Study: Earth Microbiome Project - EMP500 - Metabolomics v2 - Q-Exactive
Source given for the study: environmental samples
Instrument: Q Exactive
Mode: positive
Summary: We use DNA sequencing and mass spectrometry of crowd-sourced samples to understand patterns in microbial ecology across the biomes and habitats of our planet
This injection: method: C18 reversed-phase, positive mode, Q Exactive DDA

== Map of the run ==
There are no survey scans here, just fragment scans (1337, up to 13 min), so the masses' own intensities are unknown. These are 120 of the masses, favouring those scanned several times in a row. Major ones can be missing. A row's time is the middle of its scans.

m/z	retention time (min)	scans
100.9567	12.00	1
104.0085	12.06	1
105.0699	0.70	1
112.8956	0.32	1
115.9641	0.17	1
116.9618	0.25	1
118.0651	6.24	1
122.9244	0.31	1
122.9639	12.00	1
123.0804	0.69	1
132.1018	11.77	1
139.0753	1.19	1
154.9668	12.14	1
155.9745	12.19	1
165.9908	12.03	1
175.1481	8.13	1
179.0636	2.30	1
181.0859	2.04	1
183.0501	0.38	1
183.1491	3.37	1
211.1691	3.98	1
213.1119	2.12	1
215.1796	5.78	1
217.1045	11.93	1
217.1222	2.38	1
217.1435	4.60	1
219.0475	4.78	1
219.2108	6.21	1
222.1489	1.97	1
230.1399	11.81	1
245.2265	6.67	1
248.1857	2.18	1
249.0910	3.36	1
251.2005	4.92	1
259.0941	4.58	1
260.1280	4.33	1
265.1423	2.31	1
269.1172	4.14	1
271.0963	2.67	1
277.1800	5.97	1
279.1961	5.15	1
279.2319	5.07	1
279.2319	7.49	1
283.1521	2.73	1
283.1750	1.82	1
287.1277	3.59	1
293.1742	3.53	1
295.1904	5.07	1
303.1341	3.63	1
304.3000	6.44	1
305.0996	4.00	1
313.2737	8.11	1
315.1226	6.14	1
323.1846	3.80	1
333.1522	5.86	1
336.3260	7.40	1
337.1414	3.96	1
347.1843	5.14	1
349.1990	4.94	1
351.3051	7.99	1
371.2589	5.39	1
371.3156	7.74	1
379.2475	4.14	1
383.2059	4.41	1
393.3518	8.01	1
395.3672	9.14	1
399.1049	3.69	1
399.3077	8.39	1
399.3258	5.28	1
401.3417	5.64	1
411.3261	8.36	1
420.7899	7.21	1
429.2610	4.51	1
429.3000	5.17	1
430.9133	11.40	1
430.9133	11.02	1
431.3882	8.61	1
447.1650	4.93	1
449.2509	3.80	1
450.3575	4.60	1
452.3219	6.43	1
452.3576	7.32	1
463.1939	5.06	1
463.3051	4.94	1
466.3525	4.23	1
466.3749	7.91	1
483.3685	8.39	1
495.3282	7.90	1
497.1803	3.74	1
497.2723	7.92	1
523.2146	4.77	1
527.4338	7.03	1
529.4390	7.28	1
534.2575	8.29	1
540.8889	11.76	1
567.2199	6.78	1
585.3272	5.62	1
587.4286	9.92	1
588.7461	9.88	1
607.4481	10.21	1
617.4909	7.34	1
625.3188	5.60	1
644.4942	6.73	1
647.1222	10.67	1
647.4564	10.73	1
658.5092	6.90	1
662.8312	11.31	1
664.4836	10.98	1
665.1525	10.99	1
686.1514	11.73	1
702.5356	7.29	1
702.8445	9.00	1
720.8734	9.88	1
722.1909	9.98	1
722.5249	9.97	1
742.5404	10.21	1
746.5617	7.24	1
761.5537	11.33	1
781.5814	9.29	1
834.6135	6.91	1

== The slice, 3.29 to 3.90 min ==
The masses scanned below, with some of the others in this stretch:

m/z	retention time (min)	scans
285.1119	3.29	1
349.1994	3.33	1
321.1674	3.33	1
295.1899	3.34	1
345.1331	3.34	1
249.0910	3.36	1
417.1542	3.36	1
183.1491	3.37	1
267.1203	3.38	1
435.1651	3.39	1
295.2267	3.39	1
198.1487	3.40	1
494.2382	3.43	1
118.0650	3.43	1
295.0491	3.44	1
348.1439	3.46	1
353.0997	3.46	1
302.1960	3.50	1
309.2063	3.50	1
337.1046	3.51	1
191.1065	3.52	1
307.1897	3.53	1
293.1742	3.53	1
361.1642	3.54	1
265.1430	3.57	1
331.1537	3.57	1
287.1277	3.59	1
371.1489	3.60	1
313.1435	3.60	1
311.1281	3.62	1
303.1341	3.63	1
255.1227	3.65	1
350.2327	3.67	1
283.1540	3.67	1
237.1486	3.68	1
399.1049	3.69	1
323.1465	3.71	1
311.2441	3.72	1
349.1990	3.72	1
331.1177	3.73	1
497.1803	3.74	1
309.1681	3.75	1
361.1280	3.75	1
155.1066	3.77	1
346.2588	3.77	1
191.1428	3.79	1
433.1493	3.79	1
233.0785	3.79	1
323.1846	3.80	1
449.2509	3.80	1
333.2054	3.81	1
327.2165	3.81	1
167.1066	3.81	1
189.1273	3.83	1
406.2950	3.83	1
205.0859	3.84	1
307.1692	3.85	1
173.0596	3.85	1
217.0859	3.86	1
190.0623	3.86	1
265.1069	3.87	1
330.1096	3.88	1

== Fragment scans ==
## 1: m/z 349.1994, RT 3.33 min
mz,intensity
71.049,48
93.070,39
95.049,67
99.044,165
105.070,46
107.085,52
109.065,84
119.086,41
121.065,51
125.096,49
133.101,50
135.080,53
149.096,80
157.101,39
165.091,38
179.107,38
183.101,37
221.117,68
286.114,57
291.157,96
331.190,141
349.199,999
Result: Tentative composition C20H29O5+. This scan alone may not settle the call. (p = 0.82).
Peaks:
- 71.049: C4H7O+
- 93.070: C7H9+
- 95.049: C6H7O+
- 99.044: C5H7O2+
- 105.070: C8H9+
- 107.085: C8H11+
- 109.065: C7H9O+
- 119.086: C9H11+
- 121.065: C8H9O+
- 125.096: C8H13O+
- 133.101: C10H13+
- 135.080: C9H11O+
- 149.096: C10H13O+
- 157.101: C12H13+
- 165.091: C10H13O2+
- 179.107: C11H15O2+
- 183.101: C10H15O3+
- 221.117: C13H17O3+
- 331.190: C20H27O4+
- 349.199: precursor

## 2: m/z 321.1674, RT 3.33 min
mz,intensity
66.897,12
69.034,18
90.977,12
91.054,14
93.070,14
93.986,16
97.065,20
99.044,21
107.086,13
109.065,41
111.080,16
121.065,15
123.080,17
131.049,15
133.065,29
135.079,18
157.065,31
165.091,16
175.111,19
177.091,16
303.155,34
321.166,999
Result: Tentative composition C16H26NaO5+. Another ion of the same compound would help confirm this. (p = 0.88).
Peaks:
- 69.034: C4H5O+
- 91.054: C7H7+
- 93.070: C7H9+
- 97.065: C6H9O+
- 99.044: C5H7O2+
- 107.086: C8H11+
- 109.065: C7H9O+
- 111.080: C7H11O+
- 121.065: C8H9O+
- 123.080: C8H11O+
- 131.049: C9H7O+
- 133.065: C9H9O+
- 135.079: C9H11O+
- 157.065: C11H9O+
- 165.091: C10H13O2+
- 175.111: C12H15O+
- 177.091: C11H13O2+
- 321.166: precursor

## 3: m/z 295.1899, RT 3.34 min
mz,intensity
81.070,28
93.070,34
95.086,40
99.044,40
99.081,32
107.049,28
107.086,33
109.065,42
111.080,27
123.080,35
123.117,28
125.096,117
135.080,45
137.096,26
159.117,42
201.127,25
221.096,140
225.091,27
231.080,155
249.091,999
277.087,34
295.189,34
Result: Ion formula C17H27O4+; adduct and structure open. This scan alone may not settle the call. Much of the strong signal is not assigned to this ion.

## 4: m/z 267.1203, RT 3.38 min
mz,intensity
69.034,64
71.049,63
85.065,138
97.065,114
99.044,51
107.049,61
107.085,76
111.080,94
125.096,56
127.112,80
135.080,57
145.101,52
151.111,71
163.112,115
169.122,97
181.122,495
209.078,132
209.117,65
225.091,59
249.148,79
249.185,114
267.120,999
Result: C12H20NaO5+; most likely C12H20O5 as [M+Na]+. No structure assigned. This scan alone may not settle the call. (p = 0.70).
Peaks:
- 69.034: C4H5O+
- 71.049: C4H7O+
- 85.065: C5H9O+
- 97.065: C6H9O+
- 99.044: C5H7O2+
- 107.049: C7H7O+
- 107.085: C8H11+
- 111.080: C7H11O+
- 125.096: C8H13O+
- 127.112: C8H15O+
- 135.080: C9H11O+
- 145.101: C11H13+
- 151.111: C10H15O+
- 163.112: C11H15O+
- 169.122: C10H17O2+
- 181.122: C11H17O2+
- 209.078: C9H14NaO4+
- 209.117: C12H17O3+
- 267.120: precursor

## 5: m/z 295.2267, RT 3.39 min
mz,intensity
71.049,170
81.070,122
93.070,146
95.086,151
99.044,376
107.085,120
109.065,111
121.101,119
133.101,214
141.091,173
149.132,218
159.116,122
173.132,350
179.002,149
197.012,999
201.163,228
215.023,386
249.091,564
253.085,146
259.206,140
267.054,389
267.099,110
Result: C18H31O3+; most likely C18H30O3 as [M+H]+. No structure assigned. Much of the strong signal is not assigned to this ion.

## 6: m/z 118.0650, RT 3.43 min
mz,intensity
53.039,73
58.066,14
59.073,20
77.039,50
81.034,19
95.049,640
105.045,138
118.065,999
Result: Tentative composition C8H8N+.

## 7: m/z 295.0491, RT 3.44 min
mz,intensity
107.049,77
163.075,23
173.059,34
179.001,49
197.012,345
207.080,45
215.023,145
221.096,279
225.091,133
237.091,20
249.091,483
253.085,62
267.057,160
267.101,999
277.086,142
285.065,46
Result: Likely calcium adduct ion: CaC12H15O6+. (p = 0.66)

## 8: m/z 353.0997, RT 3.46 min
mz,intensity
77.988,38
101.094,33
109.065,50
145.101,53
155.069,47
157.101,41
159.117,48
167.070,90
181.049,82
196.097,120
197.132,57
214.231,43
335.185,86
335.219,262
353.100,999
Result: Ion formula C18H18NaO6+; adduct and structure open. Another ion of the same compound would help confirm this.

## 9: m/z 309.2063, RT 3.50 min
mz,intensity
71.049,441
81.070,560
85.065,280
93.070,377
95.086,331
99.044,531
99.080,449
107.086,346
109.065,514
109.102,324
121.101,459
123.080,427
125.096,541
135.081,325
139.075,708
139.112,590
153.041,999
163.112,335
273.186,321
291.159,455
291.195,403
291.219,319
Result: Ion formula C18H29O4+; adduct and structure open. (p = 1.00).
Peaks:
- 71.049: C4H7O+
- 81.070: C6H9+
- 85.065: C5H9O+
- 93.070: C7H9+
- 95.086: C7H11+
- 99.044: C5H7O2+
- 99.080: C6H11O+
- 107.086: C8H11+
- 109.065: C7H9O+
- 109.102: C8H13+
- 121.101: C9H13+
- 123.080: C8H11O+
- 125.096: C8H13O+
- 135.081: C9H11O+
- 139.075: C8H11O2+
- 139.112: C9H15O+
- 163.112: C11H15O+
- 291.195: C18H27O3+

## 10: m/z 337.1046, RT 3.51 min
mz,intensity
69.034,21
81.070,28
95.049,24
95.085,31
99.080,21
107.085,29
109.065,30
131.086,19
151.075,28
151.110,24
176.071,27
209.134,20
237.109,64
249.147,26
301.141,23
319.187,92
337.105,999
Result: Tentative composition C18H18NaO5+. This scan alone may not settle the call.

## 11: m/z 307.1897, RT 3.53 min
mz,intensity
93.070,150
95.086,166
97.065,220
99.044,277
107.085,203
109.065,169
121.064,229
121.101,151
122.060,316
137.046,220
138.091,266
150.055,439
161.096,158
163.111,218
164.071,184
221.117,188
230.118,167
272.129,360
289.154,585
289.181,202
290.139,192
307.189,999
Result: Ion formula C18H27O4+; adduct and structure open. This scan alone may not settle the call. (p = 0.97).
Peaks:
- 93.070: C7H9+
- 95.086: C7H11+
- 97.065: C6H9O+
- 99.044: C5H7O2+
- 107.085: C8H11+
- 109.065: C7H9O+
- 121.064: C8H9O+
- 121.101: C9H13+
- 161.096: C11H13O+
- 163.111: C11H15O+
- 221.117: C13H17O3+
- 289.181: C18H25O3+
- 307.189: precursor

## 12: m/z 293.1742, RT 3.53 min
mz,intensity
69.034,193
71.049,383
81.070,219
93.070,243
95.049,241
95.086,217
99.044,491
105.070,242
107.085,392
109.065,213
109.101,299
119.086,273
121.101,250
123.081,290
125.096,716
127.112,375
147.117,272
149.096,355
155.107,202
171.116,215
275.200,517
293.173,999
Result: Mass differences fit C6H10O4 to 147.117. Small ions: 171.116 C13H15+, 155.107 C9H15O2+, 149.096 C10H13O+, 147.117 C11H15+, 127.112 C8H15O+, 125.096 C8H13O+, 123.081 C8H11O+, 121.101 C9H13+, 119.086 C9H11+, 109.101 C8H13+, 109.065 C7H9O+, 107.085 C8H11+, 105.070 C8H9+, 99.044 C5H7O2+, 95.086 C7H11+, 95.049 C6H7O+, 93.070 C7H9+, 81.070 C6H9+, 71.049 C4H7O+, 69.034 C4H5O+.

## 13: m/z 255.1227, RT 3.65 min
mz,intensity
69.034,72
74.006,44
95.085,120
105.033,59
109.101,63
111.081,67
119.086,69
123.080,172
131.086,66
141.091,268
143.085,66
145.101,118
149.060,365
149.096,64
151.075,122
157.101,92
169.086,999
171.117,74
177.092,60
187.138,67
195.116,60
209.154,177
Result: C13H19O5+; most likely C13H18O5 as [M+H]+. No structure assigned. (p = 0.83).
Peaks:
- 69.034: C4H5O+
- 95.085: C7H11+
- 105.033: C7H5O+
- 109.101: C8H13+
- 111.081: C7H11O+
- 119.086: C9H11+
- 123.080: C8H11O+
- 131.086: C10H11+
- 141.091: C8H13O2+
- 143.085: C11H11+
- 145.101: C11H13+
- 149.060: C9H9O2+
- 149.096: C10H13O+
- 151.075: C9H11O2+
- 157.101: C12H13+
- 169.086: C9H13O3+

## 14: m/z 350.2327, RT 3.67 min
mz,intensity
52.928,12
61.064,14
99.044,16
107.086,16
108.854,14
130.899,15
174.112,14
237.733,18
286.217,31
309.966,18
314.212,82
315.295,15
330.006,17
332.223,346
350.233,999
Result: C20H32NO4+; most likely C20H31NO4 as [M+H]+. No structure assigned. (p = 0.89).
Possible structures for C20H31NO4 [M+H]+ (probability):
- 10% CC12CC3(CCC4C(C)(C(=O)O)CCCC4(C)C3CC1O)CC(=O)N2
- 90% something else
Peaks:
- 61.064: C3H9O+
- 99.044: C5H7O2+
- 107.086: C8H11+
- 174.112: C8H16NO3+
- 286.217: C19H28NO+
- 314.212: C20H28NO2+
- 332.223: C20H30NO3+
- 350.233: precursor

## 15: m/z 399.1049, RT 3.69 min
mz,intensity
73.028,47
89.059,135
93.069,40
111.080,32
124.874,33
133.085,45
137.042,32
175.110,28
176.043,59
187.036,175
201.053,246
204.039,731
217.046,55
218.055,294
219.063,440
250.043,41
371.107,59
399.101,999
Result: Small ions: 93.069 C7H9+, 89.059 C4H9O2+, 73.028 C3H5O2+.

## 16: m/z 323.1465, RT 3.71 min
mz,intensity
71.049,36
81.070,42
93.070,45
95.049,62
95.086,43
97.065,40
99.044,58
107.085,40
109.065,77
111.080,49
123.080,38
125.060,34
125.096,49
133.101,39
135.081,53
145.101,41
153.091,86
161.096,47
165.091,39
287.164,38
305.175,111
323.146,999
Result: Small ions: 165.091 C10H13O2+, 161.096 C11H13O+, 153.091 C9H13O2+, 145.101 C11H13+, 135.081 C9H11O+, 133.101 C10H13+, 125.096 C8H13O+, 125.060 C7H9O2+, 123.080 C8H11O+, 111.080 C7H11O+, 109.065 C7H9O+, 107.085 C8H11+, 99.044 C5H7O2+, 97.065 C6H9O+, 95.086 C7H11+, 95.049 C6H7O+, 93.070 C7H9+, 81.070 C6H9+, 71.049 C4H7O+.

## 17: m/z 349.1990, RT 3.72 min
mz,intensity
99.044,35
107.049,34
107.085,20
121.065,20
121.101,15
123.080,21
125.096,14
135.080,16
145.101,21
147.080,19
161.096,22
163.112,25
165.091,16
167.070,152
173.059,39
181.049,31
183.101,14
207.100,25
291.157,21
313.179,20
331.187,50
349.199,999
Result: Tentative composition C18H30NaO5+. Another ion of the same compound would help confirm this. (p = 0.67).
Peaks:
- 99.044: C5H7O2+
- 107.049: C7H7O+
- 107.085: C8H11+
- 121.065: C8H9O+
- 121.101: C9H13+
- 123.080: C8H11O+
- 125.096: C8H13O+
- 135.080: C9H11O+
- 145.101: C11H13+
- 147.080: C10H11O+
- 161.096: C11H13O+
- 163.112: C11H15O+
- 165.091: C10H13O2+
- 167.070: C9H11O3+
- 173.059: C11H9O2+
- 181.049: C9H9O4+
- 183.101: C10H15O3+
- 207.100: C10H16NaO3+
- 291.157: C15H24NaO4+
- 331.187: C18H28NaO4+
- 349.199: precursor

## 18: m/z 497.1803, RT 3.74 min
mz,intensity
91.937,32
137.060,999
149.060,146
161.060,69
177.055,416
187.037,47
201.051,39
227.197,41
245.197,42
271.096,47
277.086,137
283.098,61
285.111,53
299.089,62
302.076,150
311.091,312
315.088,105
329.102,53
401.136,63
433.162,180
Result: C27H29O9+; most likely C27H28O9 as [M+H]+. No structure assigned. (p = 0.88).
Peaks:
- 137.060: C8H9O2+
- 149.060: C9H9O2+
- 161.060: C10H9O2+
- 177.055: C10H9O3+
- 271.096: C16H15O4+
- 277.086: C18H13O3+
- 311.091: C18H15O5+
- 329.102: C18H17O6+

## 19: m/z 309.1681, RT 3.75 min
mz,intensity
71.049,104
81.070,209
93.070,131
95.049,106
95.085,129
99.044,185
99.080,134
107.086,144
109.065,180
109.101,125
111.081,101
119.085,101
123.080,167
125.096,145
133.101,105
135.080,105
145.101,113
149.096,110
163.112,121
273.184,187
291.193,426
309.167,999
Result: Tentative composition C15H26NaO5+. This scan alone may not settle the call. (p = 0.70).
Peaks:
- 71.049: C4H7O+
- 81.070: C6H9+
- 93.070: C7H9+
- 95.049: C6H7O+
- 95.085: C7H11+
- 99.044: C5H7O2+
- 99.080: C6H11O+
- 107.086: C8H11+
- 109.065: C7H9O+
- 109.101: C8H13+
- 111.081: C7H11O+
- 119.085: C9H11+
- 123.080: C8H11O+
- 125.096: C8H13O+
- 133.101: C10H13+
- 135.080: C9H11O+
- 145.101: C11H13+
- 149.096: C10H13O+
- 163.112: C11H15O+
- 309.167: precursor

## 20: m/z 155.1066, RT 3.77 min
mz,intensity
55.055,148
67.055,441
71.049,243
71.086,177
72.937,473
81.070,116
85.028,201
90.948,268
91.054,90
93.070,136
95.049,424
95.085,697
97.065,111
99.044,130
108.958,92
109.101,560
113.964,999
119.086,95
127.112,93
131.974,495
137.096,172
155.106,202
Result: C9H15O2+; most likely C9H14O2 as [M+H]+. No structure assigned. (p = 0.82).
Possible structures for C9H14O2 [M+H]+ (probability):
- 8% 4-Oxo-2-nonenal, CCCCCC(=O)C=CC=O
- 8% 5-pentyl-3H-furan-2-one, CCCCCC1=CCC(=O)O1
- 3% 2-propan-2-ylcyclohexane-1,4-dione, CC(C)C1CC(=O)CCC1=O
- 81% something else
Peaks:
- 55.055: C4H7+
- 67.055: C5H7+
- 71.049: C4H7O+
- 71.086: C5H11+
- 81.070: C6H9+
- 85.028: C4H5O2+
- 91.054: C7H7+
- 93.070: C7H9+
- 95.049: C6H7O+
- 95.085: C7H11+
- 97.065: C6H9O+
- 99.044: C5H7O2+
- 109.101: C8H13+
- 119.086: C9H11+
- 127.112: C8H15O+
- 137.096: C9H13O+
- 155.106: precursor

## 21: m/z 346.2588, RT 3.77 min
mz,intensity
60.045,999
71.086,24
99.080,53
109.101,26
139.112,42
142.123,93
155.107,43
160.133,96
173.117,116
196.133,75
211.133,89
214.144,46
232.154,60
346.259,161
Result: Tentative composition C18H36NO5+. This scan alone may not settle the call. (p = 0.83).
Peaks:
- 60.045: C2H6NO+
- 99.080: C6H11O+
- 139.112: C9H15O+
- 142.123: C8H16NO+
- 155.107: C9H15O2+
- 160.133: C8H18NO2+
- 173.117: C9H17O3+
- 214.144: C11H20NO3+
- 232.154: C11H22NO4+
- 346.259: precursor

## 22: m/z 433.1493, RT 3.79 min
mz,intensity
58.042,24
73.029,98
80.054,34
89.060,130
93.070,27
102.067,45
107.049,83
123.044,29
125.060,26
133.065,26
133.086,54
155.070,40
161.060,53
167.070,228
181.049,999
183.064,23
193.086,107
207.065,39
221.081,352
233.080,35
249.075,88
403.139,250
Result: C22H25O9+; most likely C22H24O9 as [M+H]+. No structure assigned. (p = 0.83).
Possible structures for C22H24O9 [M+H]+ (probability):
- 18% C=C(C(=O)c1cc(OC)c(O)c(OC)c1)C(CO)C(=O)c1cc(OC)c(O)c(OC)c1
- 9% COc1cc(C2OC(=O)C3C(c4cc(OC)c(O)c(OC)c4)OCC23)cc(OC)c1O (in silico)
- 73% something else
Peaks:
- 73.029: C3H5O2+
- 89.060: C4H9O2+
- 107.049: C7H7O+
- 133.086: C6H13O3+
- 155.070: C8H11O3+
- 161.060: C10H9O2+
- 167.070: C9H11O3+
- 181.049: C9H9O4+
- 193.086: C11H13O3+
- 221.081: C12H13O4+
- 403.139: C21H23O8+

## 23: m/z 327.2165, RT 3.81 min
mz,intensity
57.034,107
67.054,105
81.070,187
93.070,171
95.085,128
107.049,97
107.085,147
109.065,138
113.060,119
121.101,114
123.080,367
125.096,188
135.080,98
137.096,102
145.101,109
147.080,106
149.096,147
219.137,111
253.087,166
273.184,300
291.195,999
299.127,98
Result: C18H31O5+; most likely C18H30O5 as [M+H]+. No structure assigned. (p = 0.81).
Peaks:
- 57.034: C3H5O+
- 67.054: C5H7+
- 81.070: C6H9+
- 93.070: C7H9+
- 95.085: C7H11+
- 107.049: C7H7O+
- 107.085: C8H11+
- 109.065: C7H9O+
- 113.060: C6H9O2+
- 121.101: C9H13+
- 123.080: C8H11O+
- 125.096: C8H13O+
- 135.080: C9H11O+
- 137.096: C9H13O+
- 145.101: C11H13+
- 147.080: C10H11O+
- 149.096: C10H13O+
- 273.184: C18H25O2+
- 291.195: C18H27O3+

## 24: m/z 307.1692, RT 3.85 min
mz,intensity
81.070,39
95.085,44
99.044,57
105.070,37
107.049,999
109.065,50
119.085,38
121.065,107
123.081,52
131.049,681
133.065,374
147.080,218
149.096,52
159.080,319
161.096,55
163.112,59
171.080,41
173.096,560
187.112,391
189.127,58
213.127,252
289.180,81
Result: Ion formula C21H23O2+; adduct and structure open. (p = 0.98).
Peaks:
- 95.085: C7H11+
- 99.044: C5H7O2+
- 107.049: C7H7O+
- 109.065: C7H9O+
- 121.065: C8H9O+
- 123.081: C8H11O+
- 131.049: C9H7O+
- 133.065: C9H9O+
- 147.080: C10H11O+
- 149.096: C10H13O+
- 159.080: C11H11O+
- 161.096: C11H13O+
- 163.112: C11H15O+
- 171.080: C12H11O+
- 173.096: C12H13O+
- 187.112: C13H15O+
- 189.127: C13H17O+
- 213.127: C15H17O+

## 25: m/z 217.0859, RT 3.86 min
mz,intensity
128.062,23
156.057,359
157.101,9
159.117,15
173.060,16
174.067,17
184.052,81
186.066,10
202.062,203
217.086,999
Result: Ion formula C13H13O3+; adduct and structure open. (p = 1.00).
Peaks:
- 156.057: C11H8O+•
- 173.060: C11H9O2+
- 184.052: C12H8O2+•
- 202.062: C12H10O3+•
- 217.086: precursor

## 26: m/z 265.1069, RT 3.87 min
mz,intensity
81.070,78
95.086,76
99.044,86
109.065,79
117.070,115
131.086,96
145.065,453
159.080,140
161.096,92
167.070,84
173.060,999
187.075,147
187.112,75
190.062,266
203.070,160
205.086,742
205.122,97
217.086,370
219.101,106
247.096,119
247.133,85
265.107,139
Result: Ion formula C14H17O5+; adduct and structure open. (p = 1.00).
Peaks:
- 81.070: C6H9+
- 95.086: C7H11+
- 99.044: C5H7O2+
- 109.065: C7H9O+
- 117.070: C9H9+
- 131.086: C10H11+
- 145.065: C10H9O+
- 159.080: C11H11O+
- 161.096: C11H13O+
- 167.070: C9H11O3+
- 173.060: C11H9O2+
- 187.075: C12H11O2+
- 187.112: C13H15O+
- 190.062: C11H10O3+•
- 203.070: C12H11O3+
- 205.086: C12H13O3+
- 217.086: C13H13O3+
- 219.101: C13H15O3+
- 247.096: C14H15O4+
- 265.107: precursor

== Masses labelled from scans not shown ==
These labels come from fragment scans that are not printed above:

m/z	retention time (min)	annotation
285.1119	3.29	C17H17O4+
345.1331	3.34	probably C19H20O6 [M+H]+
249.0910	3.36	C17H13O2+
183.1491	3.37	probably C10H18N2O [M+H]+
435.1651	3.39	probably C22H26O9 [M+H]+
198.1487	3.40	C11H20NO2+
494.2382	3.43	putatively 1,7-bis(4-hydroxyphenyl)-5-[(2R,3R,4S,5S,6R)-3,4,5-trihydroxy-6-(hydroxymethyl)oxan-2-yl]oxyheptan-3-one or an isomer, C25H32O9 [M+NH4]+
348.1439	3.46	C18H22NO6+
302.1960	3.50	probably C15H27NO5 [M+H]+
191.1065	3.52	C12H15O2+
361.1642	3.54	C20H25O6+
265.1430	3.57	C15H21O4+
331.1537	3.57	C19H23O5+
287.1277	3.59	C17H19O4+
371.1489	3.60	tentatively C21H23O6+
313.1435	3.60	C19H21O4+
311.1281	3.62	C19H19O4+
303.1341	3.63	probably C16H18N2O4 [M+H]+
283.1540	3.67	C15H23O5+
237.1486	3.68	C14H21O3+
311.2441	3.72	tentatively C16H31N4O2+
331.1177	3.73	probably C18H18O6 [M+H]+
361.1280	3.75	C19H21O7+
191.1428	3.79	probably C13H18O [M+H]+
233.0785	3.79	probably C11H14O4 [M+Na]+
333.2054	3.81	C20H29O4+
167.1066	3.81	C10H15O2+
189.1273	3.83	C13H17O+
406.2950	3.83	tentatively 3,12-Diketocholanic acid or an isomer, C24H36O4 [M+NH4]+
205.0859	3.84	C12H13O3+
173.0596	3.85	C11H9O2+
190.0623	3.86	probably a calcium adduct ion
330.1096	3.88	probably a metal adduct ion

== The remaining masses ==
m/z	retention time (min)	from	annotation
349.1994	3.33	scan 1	tentatively C20H29O5+
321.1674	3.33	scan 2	tentatively C16H26NaO5+
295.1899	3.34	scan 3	probably C17H27O4+ (the spectrum may be mixed)
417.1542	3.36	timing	probably [M+H-H2O]+ of the molecule that gives 435.1651 (C22H26O9)
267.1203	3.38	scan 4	probably C12H20O5 [M+Na]+
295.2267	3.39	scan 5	probably C18H30O3 [M+H]+ (the spectrum may be mixed)
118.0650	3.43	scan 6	tentatively C8H8N+
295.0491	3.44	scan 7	probably a calcium adduct ion
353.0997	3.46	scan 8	probably C18H18NaO6+
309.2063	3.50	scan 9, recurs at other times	C18H29O4+ (perhaps background, or a peak's tail)
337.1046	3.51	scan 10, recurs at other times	tentatively C18H18NaO5+ (perhaps background, or a peak's tail)
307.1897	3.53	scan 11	probably C18H27O4+
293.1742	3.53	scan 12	unknown
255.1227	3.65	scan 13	probably C13H18O5 [M+H]+
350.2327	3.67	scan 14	probably C20H31NO4 [M+H]+
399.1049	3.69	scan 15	unknown
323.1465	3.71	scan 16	unknown
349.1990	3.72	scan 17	tentatively C18H30NaO5+
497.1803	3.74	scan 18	probably C27H28O9 [M+H]+
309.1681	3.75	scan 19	tentatively C15H26NaO5+
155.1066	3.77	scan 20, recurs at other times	probably C9H14O2 [M+H]+ (perhaps background, or a peak's tail)
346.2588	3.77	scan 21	tentatively C18H36NO5+
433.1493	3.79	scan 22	probably C22H24O9 [M+H]+
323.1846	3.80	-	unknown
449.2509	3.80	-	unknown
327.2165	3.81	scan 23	probably C18H30O5 [M+H]+
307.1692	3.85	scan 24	C21H23O2+
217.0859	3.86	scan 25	C13H13O3+
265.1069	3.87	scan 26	C14H17O5+

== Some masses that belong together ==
- At 3.39 min, 2 masses probably come from one molecule, C22H26O9: 435.1651 [M+H]+ and 417.1542 [M+H-H2O]+.